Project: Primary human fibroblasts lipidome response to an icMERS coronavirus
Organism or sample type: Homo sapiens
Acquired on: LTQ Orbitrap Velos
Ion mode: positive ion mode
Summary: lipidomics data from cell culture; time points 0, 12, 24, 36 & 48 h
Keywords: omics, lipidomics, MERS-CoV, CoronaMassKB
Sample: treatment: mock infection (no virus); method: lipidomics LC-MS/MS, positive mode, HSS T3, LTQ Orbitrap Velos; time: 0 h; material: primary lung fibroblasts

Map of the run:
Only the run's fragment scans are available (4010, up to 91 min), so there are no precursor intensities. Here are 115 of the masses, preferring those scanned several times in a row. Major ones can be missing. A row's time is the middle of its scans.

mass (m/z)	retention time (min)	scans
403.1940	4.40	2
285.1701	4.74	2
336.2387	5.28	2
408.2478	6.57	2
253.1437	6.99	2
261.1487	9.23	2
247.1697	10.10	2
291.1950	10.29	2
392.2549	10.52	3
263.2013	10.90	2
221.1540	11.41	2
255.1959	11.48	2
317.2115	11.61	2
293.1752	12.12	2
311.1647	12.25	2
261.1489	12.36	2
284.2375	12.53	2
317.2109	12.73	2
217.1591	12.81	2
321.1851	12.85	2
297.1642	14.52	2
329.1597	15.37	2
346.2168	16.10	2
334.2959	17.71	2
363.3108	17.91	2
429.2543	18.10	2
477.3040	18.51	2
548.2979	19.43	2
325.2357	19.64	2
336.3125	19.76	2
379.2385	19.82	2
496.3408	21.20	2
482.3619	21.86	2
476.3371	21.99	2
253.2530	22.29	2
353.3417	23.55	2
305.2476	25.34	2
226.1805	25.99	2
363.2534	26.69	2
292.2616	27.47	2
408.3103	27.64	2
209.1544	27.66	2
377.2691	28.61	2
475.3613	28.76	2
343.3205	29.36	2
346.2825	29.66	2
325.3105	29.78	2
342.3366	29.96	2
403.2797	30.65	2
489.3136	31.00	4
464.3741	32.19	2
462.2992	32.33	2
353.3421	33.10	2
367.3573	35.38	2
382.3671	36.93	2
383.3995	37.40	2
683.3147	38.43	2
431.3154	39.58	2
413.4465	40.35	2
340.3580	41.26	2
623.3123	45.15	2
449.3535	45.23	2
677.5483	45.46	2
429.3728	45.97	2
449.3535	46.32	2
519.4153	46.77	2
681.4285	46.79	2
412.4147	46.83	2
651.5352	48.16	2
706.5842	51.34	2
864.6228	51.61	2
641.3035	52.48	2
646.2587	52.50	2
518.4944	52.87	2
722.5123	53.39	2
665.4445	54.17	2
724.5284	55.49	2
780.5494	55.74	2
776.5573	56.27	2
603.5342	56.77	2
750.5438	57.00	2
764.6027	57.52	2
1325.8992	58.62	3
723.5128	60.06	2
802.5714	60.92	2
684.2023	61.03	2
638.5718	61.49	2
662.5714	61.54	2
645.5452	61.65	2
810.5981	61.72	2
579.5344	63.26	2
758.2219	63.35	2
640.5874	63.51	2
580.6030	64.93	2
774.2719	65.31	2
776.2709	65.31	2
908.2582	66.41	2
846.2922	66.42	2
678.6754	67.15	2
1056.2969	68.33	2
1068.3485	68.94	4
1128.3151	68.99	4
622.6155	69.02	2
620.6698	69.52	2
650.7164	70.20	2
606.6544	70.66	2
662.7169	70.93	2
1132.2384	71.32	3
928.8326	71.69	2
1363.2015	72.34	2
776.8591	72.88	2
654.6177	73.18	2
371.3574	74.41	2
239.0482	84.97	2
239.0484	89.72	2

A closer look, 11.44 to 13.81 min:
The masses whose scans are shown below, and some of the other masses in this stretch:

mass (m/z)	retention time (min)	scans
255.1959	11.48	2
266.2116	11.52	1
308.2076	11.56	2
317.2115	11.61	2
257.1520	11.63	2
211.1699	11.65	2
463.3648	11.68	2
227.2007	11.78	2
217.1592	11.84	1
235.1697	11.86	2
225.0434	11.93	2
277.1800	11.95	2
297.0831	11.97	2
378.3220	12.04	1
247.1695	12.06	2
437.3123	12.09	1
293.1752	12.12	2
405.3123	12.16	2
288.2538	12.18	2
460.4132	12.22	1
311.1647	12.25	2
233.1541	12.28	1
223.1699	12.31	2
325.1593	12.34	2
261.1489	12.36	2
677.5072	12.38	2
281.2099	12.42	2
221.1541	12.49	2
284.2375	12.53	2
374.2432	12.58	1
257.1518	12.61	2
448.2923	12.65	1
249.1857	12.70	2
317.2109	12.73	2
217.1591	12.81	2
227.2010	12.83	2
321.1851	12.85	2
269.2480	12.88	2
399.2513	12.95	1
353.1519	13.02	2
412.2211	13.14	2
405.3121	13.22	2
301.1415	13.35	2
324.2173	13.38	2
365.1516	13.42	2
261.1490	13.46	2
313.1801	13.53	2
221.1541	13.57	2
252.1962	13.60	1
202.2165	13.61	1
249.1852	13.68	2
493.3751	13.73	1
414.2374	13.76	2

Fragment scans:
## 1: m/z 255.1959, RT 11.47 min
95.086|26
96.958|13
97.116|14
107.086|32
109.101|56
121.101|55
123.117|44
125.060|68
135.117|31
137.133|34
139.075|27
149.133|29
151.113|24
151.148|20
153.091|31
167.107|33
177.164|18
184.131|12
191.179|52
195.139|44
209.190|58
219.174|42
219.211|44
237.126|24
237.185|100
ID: The ion is C15H27O3+.
Peak formulas, by exact mass: m/z 95.086 C7H11+; m/z 107.086 C8H11+; m/z 109.101 C8H13+; m/z 121.101 C9H13+; m/z 123.117 C9H15+; m/z 125.060 C7H9O2+; m/z 135.117 C10H15+; m/z 137.133 C10H17+; m/z 139.075 C8H11O2+; m/z 149.133 C11H17+; m/z 151.148 C11H19+; m/z 153.091 C9H13O2+; m/z 167.107 C10H15O2+ (loss of C5H12O); m/z 177.164 C13H21+ (loss of C2H6O3); m/z 191.179 C14H23+ (loss of CH2O2 + H2O); m/z 195.139 C12H19O2+ (loss of C3H8O); m/z 209.190 C14H25O+ (loss of CH2O2); m/z 219.174 C15H23O+ (loss of 2 H2O); m/z 237.185 C15H25O2+ (loss of H2O)

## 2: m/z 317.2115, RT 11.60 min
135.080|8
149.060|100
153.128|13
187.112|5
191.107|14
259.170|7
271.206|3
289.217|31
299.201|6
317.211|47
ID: The ion is C20H29O3+.
Peak formulas, by exact mass: m/z 135.080 C9H11O+; m/z 149.060 C9H9O2+; m/z 153.128 C10H17O+; m/z 187.112 C13H15O+; m/z 191.107 C12H15O2+; m/z 259.170 C17H23O2+ (loss of C3H6O); m/z 289.217 C19H29O2+ (loss of CO); m/z 299.201 C20H27O2+ (loss of H2O); m/z 317.211 C20H29O3+ (precursor)

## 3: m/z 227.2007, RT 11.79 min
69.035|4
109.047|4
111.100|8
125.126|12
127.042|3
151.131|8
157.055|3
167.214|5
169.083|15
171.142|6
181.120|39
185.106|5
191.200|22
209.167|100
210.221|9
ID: The ion is C14H27O2+. A better scan would help confirm this. Some main peaks are unassigned, so the spectrum may be mixed.

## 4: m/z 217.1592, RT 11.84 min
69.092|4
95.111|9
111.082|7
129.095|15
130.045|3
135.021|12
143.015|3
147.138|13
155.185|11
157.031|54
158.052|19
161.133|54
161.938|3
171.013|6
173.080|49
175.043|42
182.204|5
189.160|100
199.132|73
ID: The ion is C15H21O+. A better scan would help confirm this. Some main peaks are unassigned, so the spectrum may be mixed.

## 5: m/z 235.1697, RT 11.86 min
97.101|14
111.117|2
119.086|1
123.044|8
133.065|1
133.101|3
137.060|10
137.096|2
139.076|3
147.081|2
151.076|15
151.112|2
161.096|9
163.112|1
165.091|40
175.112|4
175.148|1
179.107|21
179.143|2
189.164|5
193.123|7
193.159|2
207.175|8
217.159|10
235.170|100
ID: Likely formula C15H22O2 ([M+H]+, ion C15H23O2+).
Peak formulas, by exact mass: m/z 97.101 C7H13+; m/z 111.117 C8H15+; m/z 123.044 C7H7O2+; m/z 133.101 C10H13+; m/z 137.060 C8H9O2+ (loss of C7H14); m/z 137.096 C9H13O+ (loss of C6H10O); m/z 139.076 C8H11O2+ (loss of C7H12); m/z 147.081 C10H11O+ (loss of C5H12O); m/z 151.076 C9H11O2+ (loss of C6H12); m/z 151.112 C10H15O+ (loss of C5H8O); m/z 161.096 C11H13O+ (loss of C4H10O); m/z 165.091 C10H13O2+ (loss of C5H10); m/z 175.112 C12H15O+ (loss of C3H8O); m/z 179.107 C11H15O2+ (loss of C4H8); m/z 179.143 C12H19O+ (loss of C3H4O); m/z 189.164 C14H21+ (loss of CH2O2); m/z 193.123 C12H17O2+ (loss of C3H6); m/z 207.175 C14H23O+ (loss of CO); m/z 217.159 C15H21O+ (loss of H2O); m/z 235.170 C15H23O2+ (precursor)

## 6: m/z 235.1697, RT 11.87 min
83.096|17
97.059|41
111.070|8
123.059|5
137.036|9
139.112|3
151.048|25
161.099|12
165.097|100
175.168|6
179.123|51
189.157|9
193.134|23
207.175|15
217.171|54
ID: The ion is C15H23O2+. A better scan would help confirm this. Some main peaks are unassigned, so the spectrum may be mixed.

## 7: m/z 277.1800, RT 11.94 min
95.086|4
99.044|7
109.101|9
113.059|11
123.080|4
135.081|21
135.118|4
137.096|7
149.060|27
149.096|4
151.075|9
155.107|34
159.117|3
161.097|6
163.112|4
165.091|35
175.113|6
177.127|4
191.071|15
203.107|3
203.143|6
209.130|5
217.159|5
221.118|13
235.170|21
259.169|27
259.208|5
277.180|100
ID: The ion is C17H25O3+.
Peak formulas, by exact mass: m/z 95.086 C7H11+; m/z 99.044 C5H7O2+; m/z 109.101 C8H13+; m/z 113.059 C6H9O2+; m/z 123.080 C8H11O+; m/z 135.081 C9H11O+; m/z 137.096 C9H13O+; m/z 149.060 C9H9O2+; m/z 149.096 C10H13O+; m/z 151.075 C9H11O2+; m/z 155.107 C9H15O2+; m/z 159.117 C12H15+; m/z 163.112 C11H15O+; m/z 165.091 C10H13O2+; m/z 175.113 C12H15O+; m/z 177.127 C12H17O+; m/z 191.071 C11H11O3+ (loss of C6H14); m/z 203.107 C13H15O2+ (loss of C4H10O); m/z 203.143 C14H19O+ (loss of C3H6O2); m/z 217.159 C15H21O+ (loss of C2H4O2); m/z 221.118 C13H17O3+ (loss of C4H8); m/z 235.170 C15H23O2+ (loss of C2H2O); m/z 259.169 C17H23O2+ (loss of H2O); m/z 277.180 C17H25O3+ (precursor)

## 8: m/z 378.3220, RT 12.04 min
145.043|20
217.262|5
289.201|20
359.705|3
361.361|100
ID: Tentative composition C20H44NO5+. A better scan would help confirm this. Some main peaks are unassigned, so the spectrum may be mixed.

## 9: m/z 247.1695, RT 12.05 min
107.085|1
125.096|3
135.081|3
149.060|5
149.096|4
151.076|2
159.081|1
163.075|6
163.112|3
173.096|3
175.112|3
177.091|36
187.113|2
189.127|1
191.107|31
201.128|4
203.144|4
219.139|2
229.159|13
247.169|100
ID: The ion is C16H23O2+.
Peak formulas, by exact mass: m/z 125.096 C8H13O+; m/z 135.081 C9H11O+; m/z 149.060 C9H9O2+ (loss of C7H14); m/z 149.096 C10H13O+ (loss of C6H10O); m/z 151.076 C9H11O2+ (loss of C7H12); m/z 163.075 C10H11O2+ (loss of C6H12); m/z 163.112 C11H15O+ (loss of C5H8O); m/z 173.096 C12H13O+ (loss of C4H10O); m/z 175.112 C12H15O+ (loss of C4H8O); m/z 177.091 C11H13O2+ (loss of C5H10); m/z 187.113 C13H15O+ (loss of C3H8O); m/z 191.107 C12H15O2+ (loss of C4H8); m/z 201.128 C14H17O+ (loss of C2H6O); m/z 203.144 C14H19O+ (loss of C2H4O); m/z 219.139 C14H19O2+ (loss of C2H4); m/z 229.159 C16H21O+ (loss of H2O); m/z 247.169 C16H23O2+ (precursor)

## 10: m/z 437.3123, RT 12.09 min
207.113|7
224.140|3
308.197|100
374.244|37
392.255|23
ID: Tentative composition C23H41N4O4+.
Peak formulas, by exact mass: m/z 207.113 C11H15N2O2+; m/z 308.197 C16H26N3O3+; m/z 374.244 C21H32N3O3+; m/z 392.255 C21H34N3O4+ (loss of C2H7N)

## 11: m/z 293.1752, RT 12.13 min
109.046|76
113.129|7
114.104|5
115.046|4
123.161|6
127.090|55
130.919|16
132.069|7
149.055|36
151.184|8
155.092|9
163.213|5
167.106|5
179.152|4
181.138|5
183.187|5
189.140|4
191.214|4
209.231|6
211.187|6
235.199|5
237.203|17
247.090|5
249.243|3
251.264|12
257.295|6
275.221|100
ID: Tentative composition C17H25O4+. A better scan would help confirm this. Some main peaks are unassigned, so the spectrum may be mixed.

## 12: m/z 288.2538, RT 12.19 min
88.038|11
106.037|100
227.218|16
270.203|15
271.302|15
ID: Tentative composition C16H34NO3+. Some main peaks are unassigned, so the spectrum may be mixed.

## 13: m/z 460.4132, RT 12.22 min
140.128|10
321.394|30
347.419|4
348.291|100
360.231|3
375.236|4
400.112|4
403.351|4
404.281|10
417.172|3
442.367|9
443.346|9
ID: Candidate ion formulas, none certain: C30H54NO2+, score 0.10.

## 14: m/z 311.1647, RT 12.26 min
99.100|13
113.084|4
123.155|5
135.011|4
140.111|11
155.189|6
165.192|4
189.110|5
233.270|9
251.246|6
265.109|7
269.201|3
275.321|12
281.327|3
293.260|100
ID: The ion is C20H23O3+. A better scan would help confirm this. Some main peaks are unassigned, so the spectrum may be mixed.

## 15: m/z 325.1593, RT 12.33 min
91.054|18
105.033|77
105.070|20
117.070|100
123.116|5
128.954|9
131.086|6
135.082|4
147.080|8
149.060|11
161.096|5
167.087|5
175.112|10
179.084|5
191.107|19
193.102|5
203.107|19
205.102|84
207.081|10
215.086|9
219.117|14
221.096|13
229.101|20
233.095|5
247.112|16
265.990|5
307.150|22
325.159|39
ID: The ion is C24H21O+.
Peak formulas, by exact mass: m/z 91.054 C7H7+; m/z 105.033 C7H5O+; m/z 105.070 C8H9+; m/z 117.070 C9H9+; m/z 131.086 C10H11+; m/z 147.080 C10H11O+; m/z 161.096 C11H13O+; m/z 175.112 C12H15O+; m/z 193.102 C15H13+; m/z 205.102 C16H13+; m/z 207.081 C15H11O+; m/z 215.086 C17H11+; m/z 219.117 C17H15+; m/z 221.096 C16H13O+; m/z 229.101 C18H13+ (loss of C6H8O); m/z 233.095 C17H13O+ (loss of C7H8); m/z 247.112 C18H15O+ (loss of C6H6); m/z 307.150 C24H19+ (loss of H2O); m/z 325.159 C24H21O+ (precursor)

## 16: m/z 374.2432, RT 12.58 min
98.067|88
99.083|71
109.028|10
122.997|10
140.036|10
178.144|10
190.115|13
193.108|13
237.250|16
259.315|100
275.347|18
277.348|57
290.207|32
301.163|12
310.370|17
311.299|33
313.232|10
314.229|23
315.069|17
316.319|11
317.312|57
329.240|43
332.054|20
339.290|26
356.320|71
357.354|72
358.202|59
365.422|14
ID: Tentative composition C21H32N3O3+. Another ion of the same compound would help confirm this. Some main peaks are unassigned, so the spectrum may be mixed.

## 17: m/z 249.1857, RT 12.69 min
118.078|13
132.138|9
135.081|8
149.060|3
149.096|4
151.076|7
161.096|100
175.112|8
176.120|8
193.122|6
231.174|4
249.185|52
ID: The ion is C16H25O2+.
Peak formulas, by exact mass: m/z 118.078 C9H10+•; m/z 135.081 C9H11O+; m/z 151.076 C9H11O2+ (loss of C7H14); m/z 161.096 C11H13O+ (loss of C5H12O); m/z 175.112 C12H15O+ (loss of C4H10O); m/z 193.122 C12H17O2+ (loss of C4H8); m/z 249.185 C16H25O2+ (precursor)

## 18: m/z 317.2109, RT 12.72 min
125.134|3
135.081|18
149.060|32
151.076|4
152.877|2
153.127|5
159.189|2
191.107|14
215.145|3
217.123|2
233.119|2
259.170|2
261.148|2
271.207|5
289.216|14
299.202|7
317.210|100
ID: The ion is C20H29O3+.
Peak formulas, by exact mass: m/z 135.081 C9H11O+; m/z 149.060 C9H9O2+; m/z 151.076 C9H11O2+; m/z 153.127 C10H17O+; m/z 191.107 C12H15O2+; m/z 217.123 C14H17O2+; m/z 259.170 C17H23O2+ (loss of C3H6O); m/z 261.148 C16H21O3+ (loss of C4H8); m/z 271.207 C19H27O+ (loss of CH2O2); m/z 289.216 C19H29O2+ (loss of CO); m/z 299.202 C20H27O2+ (loss of H2O); m/z 317.210 C20H29O3+ (precursor)

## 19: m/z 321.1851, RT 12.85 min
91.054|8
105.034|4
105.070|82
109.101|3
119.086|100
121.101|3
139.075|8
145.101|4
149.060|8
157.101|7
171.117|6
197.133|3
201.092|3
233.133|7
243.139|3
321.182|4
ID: The ion is C22H25O2+.
Peak formulas, by exact mass: m/z 91.054 C7H7+; m/z 105.070 C8H9+; m/z 119.086 C9H11+; m/z 139.075 C8H11O2+; m/z 149.060 C9H9O2+; m/z 157.101 C12H13+; m/z 171.117 C13H15+; m/z 233.133 C18H17+ (loss of C4H8O2); m/z 321.182 C22H25O2+ (precursor)

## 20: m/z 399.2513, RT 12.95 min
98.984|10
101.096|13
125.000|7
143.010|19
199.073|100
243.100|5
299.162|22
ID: [M+H]+ of Tri(butoxyethyl)phosphate (C18H39O7P); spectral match. CCCCOCCOP(=O)(OCCOCCCC)OCCOCCCC Isomers are not excluded. Belongs to Organic phosphoric acids and derivatives.
Peak formulas, by exact mass: m/z 98.984 H4O4P+; m/z 101.096 C6H13O+ (piece *CCOCCCC); m/z 125.000 C2H6O4P+; m/z 143.010 C2H8O5P+; m/z 199.073 C6H16O5P+; m/z 243.100 C8H20O6P+; m/z 299.162 C12H28O6P+ (piece *OP(=O)(OCCOCCCC)OCCOCCCC)

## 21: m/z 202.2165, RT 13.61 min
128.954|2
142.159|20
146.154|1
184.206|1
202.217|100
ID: Likely formula C12H27NO ([M+H]+, ion C12H28NO+).
Peak formulas, by exact mass: m/z 142.159 C9H20N+ (loss of C3H8O); m/z 146.154 C8H20NO+ (loss of C4H8); m/z 184.206 C12H26N+ (loss of H2O); m/z 202.217 C12H28NO+ (precursor)

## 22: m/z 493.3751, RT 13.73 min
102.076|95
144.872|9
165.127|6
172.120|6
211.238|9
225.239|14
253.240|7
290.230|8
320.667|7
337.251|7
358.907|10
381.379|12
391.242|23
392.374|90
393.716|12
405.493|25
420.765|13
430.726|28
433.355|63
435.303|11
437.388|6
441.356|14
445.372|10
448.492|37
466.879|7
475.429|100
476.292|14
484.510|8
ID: Losses from the precursor: CH4S to 445.372, C2H4O2 to 433.355.

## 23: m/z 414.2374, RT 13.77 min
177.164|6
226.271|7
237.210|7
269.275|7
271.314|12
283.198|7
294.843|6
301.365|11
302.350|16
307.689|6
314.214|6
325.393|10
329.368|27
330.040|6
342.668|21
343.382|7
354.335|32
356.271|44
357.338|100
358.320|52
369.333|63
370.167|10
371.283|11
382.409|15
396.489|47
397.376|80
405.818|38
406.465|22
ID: Tentative composition C21H33N3NaO4+. Another ion of the same compound would help confirm this. Some main peaks are unassigned, so the spectrum may be mixed.

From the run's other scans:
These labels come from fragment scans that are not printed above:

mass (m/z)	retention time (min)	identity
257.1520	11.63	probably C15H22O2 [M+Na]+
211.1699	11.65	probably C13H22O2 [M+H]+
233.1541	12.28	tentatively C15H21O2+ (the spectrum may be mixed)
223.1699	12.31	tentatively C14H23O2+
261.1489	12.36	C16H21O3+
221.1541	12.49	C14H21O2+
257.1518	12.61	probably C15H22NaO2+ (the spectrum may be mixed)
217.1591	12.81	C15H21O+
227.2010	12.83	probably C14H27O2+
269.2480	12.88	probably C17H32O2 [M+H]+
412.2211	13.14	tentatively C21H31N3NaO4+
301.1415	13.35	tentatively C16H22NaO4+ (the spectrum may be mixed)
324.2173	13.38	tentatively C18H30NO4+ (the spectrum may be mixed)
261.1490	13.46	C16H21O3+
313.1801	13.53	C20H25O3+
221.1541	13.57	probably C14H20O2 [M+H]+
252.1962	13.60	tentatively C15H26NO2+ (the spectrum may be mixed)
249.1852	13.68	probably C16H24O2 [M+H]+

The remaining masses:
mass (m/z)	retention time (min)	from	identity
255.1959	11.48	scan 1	C15H27O3+
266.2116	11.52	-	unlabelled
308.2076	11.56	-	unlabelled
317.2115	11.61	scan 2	C20H29O3+
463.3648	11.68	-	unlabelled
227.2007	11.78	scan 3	probably C14H27O2+ (the spectrum may be mixed)
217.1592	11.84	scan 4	probably C15H21O+ (the spectrum may be mixed)
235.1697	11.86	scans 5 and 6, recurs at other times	probably C15H22O2 [M+H]+ (perhaps background, or a peak's tail)
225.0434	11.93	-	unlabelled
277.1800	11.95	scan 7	C17H25O3+
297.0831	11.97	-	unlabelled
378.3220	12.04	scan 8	tentatively C20H44NO5+ (the spectrum may be mixed)
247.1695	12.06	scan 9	C16H23O2+
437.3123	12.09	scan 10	tentatively C23H41N4O4+
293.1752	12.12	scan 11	tentatively C17H25O4+ (the spectrum may be mixed)
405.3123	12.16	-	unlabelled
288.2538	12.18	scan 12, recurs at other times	tentatively C16H34NO3+ (the spectrum may be mixed) (perhaps background, or a peak's tail)
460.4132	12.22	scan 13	unlabelled
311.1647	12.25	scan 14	probably C20H23O3+ (the spectrum may be mixed)
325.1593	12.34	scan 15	C24H21O+
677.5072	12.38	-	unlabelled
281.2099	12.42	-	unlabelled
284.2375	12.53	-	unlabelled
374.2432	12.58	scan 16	tentatively C21H32N3O3+ (the spectrum may be mixed)
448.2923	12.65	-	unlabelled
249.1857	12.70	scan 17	C16H25O2+
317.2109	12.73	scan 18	C20H29O3+
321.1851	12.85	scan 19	C22H25O2+
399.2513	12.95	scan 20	putatively Tri(butoxyethyl)phosphate, C18H39O7P [M+H]+, usually a lab contaminant
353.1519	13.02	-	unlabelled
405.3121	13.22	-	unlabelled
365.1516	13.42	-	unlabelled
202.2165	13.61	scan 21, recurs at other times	probably C12H27NO [M+H]+ (perhaps background, or a peak's tail)
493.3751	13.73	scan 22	unlabelled
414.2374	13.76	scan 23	tentatively C21H33N3NaO4+ (the spectrum may be mixed)